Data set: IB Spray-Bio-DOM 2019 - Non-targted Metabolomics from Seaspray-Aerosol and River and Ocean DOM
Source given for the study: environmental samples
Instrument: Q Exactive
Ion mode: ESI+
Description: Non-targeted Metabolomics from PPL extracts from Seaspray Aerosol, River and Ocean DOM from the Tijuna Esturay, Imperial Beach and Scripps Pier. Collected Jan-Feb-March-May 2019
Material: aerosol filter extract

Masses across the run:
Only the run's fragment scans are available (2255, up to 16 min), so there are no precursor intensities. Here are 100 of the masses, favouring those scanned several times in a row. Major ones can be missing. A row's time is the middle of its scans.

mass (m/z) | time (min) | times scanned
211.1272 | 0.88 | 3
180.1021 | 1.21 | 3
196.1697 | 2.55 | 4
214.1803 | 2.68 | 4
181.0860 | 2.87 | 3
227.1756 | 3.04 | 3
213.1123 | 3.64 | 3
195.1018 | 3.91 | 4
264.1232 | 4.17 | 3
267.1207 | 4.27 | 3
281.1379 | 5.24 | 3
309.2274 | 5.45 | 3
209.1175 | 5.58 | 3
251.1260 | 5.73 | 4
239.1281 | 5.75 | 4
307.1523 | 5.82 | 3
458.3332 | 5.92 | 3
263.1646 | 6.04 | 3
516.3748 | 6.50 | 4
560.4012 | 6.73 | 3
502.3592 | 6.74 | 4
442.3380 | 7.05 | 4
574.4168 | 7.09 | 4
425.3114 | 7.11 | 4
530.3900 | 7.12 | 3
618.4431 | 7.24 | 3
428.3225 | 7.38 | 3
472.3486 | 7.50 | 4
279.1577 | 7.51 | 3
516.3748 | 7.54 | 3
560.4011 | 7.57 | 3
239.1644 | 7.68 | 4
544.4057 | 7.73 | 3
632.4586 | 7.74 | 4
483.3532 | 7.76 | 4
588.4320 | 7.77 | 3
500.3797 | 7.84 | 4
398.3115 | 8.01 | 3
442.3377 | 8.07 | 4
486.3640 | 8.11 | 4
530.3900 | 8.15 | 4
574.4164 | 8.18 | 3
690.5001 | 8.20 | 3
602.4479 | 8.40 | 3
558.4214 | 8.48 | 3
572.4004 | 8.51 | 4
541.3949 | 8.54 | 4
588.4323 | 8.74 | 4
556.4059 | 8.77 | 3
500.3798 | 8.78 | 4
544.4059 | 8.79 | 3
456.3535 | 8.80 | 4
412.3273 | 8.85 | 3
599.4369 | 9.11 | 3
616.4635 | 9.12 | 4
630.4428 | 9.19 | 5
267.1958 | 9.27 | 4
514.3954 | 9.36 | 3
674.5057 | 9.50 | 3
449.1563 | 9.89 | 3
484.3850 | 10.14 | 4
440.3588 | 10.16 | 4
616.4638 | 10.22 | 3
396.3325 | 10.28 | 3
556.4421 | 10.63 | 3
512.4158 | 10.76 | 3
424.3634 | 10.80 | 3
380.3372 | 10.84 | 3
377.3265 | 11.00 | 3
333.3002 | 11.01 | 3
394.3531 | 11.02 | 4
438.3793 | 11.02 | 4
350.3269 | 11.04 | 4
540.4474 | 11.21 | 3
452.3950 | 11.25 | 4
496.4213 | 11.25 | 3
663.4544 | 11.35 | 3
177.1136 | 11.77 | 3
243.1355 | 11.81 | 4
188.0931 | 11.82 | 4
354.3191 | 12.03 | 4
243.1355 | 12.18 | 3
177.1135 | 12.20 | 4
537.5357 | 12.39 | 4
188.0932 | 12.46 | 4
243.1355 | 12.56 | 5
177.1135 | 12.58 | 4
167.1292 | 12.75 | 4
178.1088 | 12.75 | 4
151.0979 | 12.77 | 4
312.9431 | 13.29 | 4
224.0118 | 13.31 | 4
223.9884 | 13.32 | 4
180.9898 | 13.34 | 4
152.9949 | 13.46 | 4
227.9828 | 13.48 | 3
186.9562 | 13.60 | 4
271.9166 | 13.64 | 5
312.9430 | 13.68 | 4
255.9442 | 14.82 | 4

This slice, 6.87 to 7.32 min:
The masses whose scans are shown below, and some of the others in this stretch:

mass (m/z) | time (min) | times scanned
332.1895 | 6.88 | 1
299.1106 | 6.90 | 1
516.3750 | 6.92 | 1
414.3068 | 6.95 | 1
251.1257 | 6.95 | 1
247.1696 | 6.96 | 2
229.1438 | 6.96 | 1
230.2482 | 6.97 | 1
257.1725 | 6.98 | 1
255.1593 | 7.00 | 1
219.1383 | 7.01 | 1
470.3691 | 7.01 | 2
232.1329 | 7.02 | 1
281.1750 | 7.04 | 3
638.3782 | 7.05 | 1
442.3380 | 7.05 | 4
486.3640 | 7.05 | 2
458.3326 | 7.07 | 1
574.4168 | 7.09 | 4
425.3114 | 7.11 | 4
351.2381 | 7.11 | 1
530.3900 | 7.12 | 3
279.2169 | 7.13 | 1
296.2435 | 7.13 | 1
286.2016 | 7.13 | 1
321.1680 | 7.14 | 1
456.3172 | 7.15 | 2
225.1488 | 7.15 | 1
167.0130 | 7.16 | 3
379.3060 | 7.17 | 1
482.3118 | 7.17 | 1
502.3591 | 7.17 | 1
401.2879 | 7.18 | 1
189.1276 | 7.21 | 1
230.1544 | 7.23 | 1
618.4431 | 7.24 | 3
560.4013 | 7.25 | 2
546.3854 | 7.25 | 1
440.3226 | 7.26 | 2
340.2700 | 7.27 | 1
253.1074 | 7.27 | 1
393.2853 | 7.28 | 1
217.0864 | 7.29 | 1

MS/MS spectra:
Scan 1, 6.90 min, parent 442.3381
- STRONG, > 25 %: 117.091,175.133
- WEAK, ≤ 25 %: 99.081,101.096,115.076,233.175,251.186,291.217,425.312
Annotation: Peaks explained: 425.312 C21H45O8+, 233.175 C12H25O4+, 175.133 C9H19O3+, 117.091 C6H13O2+. [M+NH4]+ of C21H44O8; best candidate, uncertain: PPG (7), CC(O)COC(C)COC(C)COC(C)COC(C)COC(C)COC(C)CO. (p = 0.67). Class: Organooxygen compounds.
Ranked candidates for C21H44O8 [M+NH4]+:
PPG (7), CC(O)COC(C)COC(C)COC(C)COC(C)COC(C)COC(C)CO (67%)
CC(O)COCC(C)OCC(C)OCC(C)OCC(C)OCC(C)OCC(C)O (4%)
other (29%)

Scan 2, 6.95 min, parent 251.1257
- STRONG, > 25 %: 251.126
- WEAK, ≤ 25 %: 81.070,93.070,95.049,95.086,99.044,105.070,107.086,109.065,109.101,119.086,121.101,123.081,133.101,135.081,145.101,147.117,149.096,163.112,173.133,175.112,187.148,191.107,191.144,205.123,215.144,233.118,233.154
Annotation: Peaks explained: 149.096 C10H13O+, 81.070 C6H9+. Ion C12H20NaO4+, likely [M+Na]+ of C12H20O4; structure open. (p = 0.87)

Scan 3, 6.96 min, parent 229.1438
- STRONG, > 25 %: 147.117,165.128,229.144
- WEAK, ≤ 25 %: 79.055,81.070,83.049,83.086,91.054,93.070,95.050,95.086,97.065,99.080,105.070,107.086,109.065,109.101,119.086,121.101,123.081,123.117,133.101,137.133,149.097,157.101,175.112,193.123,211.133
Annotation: Elutes with scan 2, and the two masses fit one molecule, C12H20O4, as [M+Na]+ there and [M+H]+ here. Level 3: C12H20O4 | [M+H]+ | FA 12:2;O2 or isomer. The places of the oxygens and of any double bond are not determined. Belongs to fatty acid.

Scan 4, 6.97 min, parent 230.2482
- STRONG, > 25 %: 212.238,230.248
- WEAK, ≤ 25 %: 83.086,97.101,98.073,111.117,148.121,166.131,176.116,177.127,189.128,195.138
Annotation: Ion C14H32NO+, likely [M+H]+ of C14H31NO; structure open. This scan alone may not settle the call. (p = 0.92)

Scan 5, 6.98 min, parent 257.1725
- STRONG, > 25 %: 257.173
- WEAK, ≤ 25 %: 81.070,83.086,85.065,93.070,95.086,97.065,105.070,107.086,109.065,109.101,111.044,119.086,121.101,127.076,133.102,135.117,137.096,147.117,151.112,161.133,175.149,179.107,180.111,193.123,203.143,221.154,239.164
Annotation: Ion C12H26NaO4+, likely [M+Na]+ of C12H26O4; structure open. (p = 0.87) Class: Organooxygen compounds. Another ion of the same compound would help confirm this.

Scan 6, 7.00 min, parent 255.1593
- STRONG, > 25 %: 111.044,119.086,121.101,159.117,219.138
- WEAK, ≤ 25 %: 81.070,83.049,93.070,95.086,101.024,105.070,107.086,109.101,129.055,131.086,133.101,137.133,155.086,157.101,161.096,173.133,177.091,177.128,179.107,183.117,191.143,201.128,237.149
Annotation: Assigned ions: 219.138 C14H19O2+, 159.117 C12H15+, 157.101 C12H13+, 121.101 C9H13+, 119.086 C9H11+, 111.044 C6H7O2+. Level 3: related to the [M+H]+ ion of 7-methylidene-10-oxo-4-propan-2-ylundec-5-enoic acid, C=C(C=CC(CCC(=O)O)C(C)C)CCC(C)=O, with +O -CH2 (+1.9793 Da). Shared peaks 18, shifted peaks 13. Ion C14H23O4+, neutral C14H22O4. The scaffold is a hypothesis.

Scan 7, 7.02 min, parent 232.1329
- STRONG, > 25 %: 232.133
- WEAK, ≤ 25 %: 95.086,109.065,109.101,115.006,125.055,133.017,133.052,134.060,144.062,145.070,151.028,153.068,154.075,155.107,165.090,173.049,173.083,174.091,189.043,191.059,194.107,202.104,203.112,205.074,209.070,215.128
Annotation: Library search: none. No formula scored well. Fragments with one fitting formula: 155.107 C9H15O2+, 109.101 C8H13+.

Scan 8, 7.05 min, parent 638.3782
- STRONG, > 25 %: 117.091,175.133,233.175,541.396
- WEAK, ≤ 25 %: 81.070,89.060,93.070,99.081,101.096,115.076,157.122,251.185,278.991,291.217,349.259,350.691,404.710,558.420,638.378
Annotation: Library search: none. No formula scored well. Fragments with one fitting formula: 117.091 C6H13O2+, 115.076 C6H11O2+, 99.081 C6H11O+.

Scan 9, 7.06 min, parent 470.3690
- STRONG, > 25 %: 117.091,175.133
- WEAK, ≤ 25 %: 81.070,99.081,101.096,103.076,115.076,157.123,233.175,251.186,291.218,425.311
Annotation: Ion C23H52NO8+, likely [M+NH4]+ of C23H48O8; structure open. This scan alone may not settle the call. (p = 0.81).
Ranked candidates for C23H48O8 [M+NH4]+:
CCOC(C)COC(C)COC(C)COC(C)COC(C)COC(C)COC(C)CO (19%)
CCOCC(C)OCC(C)OCC(C)OCC(C)OCC(C)OCC(C)OCC(C)O (18%)
other (63%)

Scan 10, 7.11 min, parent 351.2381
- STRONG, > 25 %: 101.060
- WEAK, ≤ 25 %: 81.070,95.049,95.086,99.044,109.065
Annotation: Best ion formula, uncertain: C17H35O7+. This spectrum alone may not be enough to confirm it. (p = 0.66)

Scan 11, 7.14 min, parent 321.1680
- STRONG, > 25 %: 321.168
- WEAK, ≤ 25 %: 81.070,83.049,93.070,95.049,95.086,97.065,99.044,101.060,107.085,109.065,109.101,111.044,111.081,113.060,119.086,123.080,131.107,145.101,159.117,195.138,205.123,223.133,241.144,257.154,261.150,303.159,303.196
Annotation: Fragments: 223.133 C13H19O3+, 205.123 C13H17O2+, 145.101 C11H13+. Ion C16H26NaO5+, likely [M+Na]+ of C16H26O5; structure open. (p = 0.90)

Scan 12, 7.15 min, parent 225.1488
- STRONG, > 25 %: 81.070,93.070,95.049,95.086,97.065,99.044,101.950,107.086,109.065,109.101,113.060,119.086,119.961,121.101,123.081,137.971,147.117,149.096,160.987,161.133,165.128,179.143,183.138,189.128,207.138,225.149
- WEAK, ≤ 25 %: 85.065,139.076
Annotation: Assigned ions: 207.138 C13H19O2+, 179.143 C12H19O+, 99.044 C5H7O2+. Ion C13H21O3+, likely [M+H]+ of C13H20O3; structure open. (p = 0.83)

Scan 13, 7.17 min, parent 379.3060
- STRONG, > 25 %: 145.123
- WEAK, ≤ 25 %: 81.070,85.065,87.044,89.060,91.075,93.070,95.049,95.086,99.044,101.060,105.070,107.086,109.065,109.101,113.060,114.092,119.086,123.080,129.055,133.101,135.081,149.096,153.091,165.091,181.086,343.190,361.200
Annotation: Best ion formula, uncertain: C20H43O6+. This spectrum alone may not be enough to confirm it. (p = 0.52).
Ranked candidates for C20H42O6 [M+H]+:
2-[2-[2-[2-(2-decoxyethoxy)ethoxy]ethoxy]ethoxy]ethanol, CCCCCCCCCCOCCOCCOCCOCCOCCO (17%)
other (83%)

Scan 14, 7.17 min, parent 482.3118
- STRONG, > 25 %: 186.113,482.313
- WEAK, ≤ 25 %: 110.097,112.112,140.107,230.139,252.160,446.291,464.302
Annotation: Fragment formulas: 464.302 C26H42NO6+, 230.139 C11H20NO4+, 186.113 C9H16NO3+, 110.097 C7H12N+. The ion is C26H44NO7+. (p = 0.99)

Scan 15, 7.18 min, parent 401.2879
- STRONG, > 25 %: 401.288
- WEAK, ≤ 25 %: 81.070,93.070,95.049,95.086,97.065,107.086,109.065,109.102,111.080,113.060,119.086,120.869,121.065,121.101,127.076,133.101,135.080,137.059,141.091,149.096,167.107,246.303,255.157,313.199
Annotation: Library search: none. Candidate ion formulas, none certain: C20H42NaO6+, score 0.10. Fragments with one fitting formula: 133.101 C10H13+, 107.086 C8H11+, 95.086 C7H11+, 93.070 C7H9+, 81.070 C6H9+.

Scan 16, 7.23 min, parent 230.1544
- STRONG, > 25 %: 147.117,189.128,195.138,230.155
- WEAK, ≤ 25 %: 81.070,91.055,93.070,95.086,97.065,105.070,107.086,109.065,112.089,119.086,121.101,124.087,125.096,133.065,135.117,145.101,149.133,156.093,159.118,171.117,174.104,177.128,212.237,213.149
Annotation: The ion is C15H20NO+. (p = 0.98)

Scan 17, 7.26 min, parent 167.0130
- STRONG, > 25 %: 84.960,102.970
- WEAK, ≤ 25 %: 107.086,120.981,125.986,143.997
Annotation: Reads as inorganic or metal-containing ion. (p = 0.80)

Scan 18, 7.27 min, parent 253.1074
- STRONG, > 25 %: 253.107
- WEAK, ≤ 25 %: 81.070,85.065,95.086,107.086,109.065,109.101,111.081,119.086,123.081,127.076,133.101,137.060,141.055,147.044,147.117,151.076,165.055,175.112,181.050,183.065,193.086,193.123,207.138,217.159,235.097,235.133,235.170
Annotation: Assigned ions: 193.086 C11H13O3+, 183.065 C9H11O4+. The ion is C13H17O5+. (p = 0.95)

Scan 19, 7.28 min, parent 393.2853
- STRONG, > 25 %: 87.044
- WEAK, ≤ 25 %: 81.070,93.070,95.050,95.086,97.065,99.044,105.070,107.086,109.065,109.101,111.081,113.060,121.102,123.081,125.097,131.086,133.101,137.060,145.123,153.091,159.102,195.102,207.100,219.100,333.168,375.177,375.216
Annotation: Best ion formula, uncertain: C20H41O7+. Another ion of the same compound would help confirm this. (p = 0.60)

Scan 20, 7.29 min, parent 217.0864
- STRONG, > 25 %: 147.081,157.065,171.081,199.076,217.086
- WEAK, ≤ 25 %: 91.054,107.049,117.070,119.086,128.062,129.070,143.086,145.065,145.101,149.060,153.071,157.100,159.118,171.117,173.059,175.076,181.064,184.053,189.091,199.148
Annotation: Assigned product ions: 199.076 C13H11O2+, 171.081 C12H11O+. Ion C13H13O3+, likely [M+H]+ of C13H12O3; structure open. (p = 0.86)

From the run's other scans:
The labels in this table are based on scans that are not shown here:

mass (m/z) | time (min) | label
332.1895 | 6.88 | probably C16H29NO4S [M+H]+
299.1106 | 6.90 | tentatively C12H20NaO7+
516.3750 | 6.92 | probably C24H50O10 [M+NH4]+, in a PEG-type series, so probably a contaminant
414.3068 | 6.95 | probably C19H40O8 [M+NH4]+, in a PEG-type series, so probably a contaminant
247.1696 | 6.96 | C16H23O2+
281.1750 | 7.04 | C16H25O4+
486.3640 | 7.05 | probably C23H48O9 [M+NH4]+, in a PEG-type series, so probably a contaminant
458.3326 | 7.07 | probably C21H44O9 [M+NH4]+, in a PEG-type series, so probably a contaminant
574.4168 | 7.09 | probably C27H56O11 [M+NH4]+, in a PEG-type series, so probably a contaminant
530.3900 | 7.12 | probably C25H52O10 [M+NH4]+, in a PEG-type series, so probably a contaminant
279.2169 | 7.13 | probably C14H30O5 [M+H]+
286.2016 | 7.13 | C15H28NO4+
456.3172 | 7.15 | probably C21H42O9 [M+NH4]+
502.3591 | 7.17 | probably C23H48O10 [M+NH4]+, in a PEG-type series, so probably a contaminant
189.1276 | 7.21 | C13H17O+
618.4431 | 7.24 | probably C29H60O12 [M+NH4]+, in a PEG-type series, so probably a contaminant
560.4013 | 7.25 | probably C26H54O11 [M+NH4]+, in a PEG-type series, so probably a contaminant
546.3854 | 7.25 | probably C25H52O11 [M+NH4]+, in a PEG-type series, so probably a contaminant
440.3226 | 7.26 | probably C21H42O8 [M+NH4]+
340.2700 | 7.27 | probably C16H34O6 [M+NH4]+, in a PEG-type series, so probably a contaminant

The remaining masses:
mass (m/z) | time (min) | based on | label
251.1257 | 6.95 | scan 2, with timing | probably [M+Na]+ of the molecule that gives 229.1438 (tentatively FA 12:2;O2 or an isomer)
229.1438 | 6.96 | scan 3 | tentatively FA 12:2;O2 or an isomer, C12H20O4 [M+H]+
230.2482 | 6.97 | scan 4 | probably C14H31NO [M+H]+
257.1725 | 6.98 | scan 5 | probably C12H26O4 [M+Na]+
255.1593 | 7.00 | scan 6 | probably C14H22O4 [M+H]+
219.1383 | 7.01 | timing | probably [M+H-2H2O]+ of the molecule that gives 255.1593 (C14H22O4)
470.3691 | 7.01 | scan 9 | probably C23H48O8 [M+NH4]+
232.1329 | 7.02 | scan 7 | unknown
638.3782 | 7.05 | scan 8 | unknown
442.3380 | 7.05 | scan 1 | tentatively PPG (7), C21H44O8 [M+NH4]+, usually a lab contaminant
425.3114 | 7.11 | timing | probably [M+H]+ of the molecule that gives 442.3380 (tentatively PPG (7)), usually a lab contaminant
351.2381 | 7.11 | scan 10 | tentatively C17H35O7+
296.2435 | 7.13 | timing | probably [M+NH4]+ of the molecule that gives 279.2169 (C14H30O5)
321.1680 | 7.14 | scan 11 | probably C16H26O5 [M+Na]+
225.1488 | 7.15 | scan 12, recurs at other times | probably C13H20O3 [M+H]+ (perhaps background, or a peak's tail)
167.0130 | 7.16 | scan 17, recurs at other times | probably an inorganic or metal-containing ion (perhaps background, or a peak's tail)
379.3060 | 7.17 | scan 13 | tentatively C20H43O6+
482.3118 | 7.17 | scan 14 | C26H44NO7+
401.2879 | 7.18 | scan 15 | unknown
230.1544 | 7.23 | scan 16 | C15H20NO+
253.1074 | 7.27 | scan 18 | C13H17O5+
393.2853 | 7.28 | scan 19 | tentatively C20H41O7+
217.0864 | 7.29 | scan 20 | probably C13H12O3 [M+H]+

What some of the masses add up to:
- At 6.96 min, 2 masses probably come from one molecule, tentatively FA 12:2;O2 or an isomer (C12H20O4): 229.1438 [M+H]+ and 251.1257 [M+Na]+.
- At 7.00 min, 2 masses probably come from one molecule, C14H22O4: 255.1593 [M+H]+ and 219.1383 [M+H-2H2O]+.
- At 7.05 min, 2 masses probably come from one molecule, tentatively PPG (7) (C21H44O8), usually a lab contaminant: 442.3380 [M+NH4]+ and 425.3114 [M+H]+.
- At 7.13 min, 2 masses probably come from one molecule, C14H30O5: 279.2169 [M+H]+ and 296.2435 [M+NH4]+.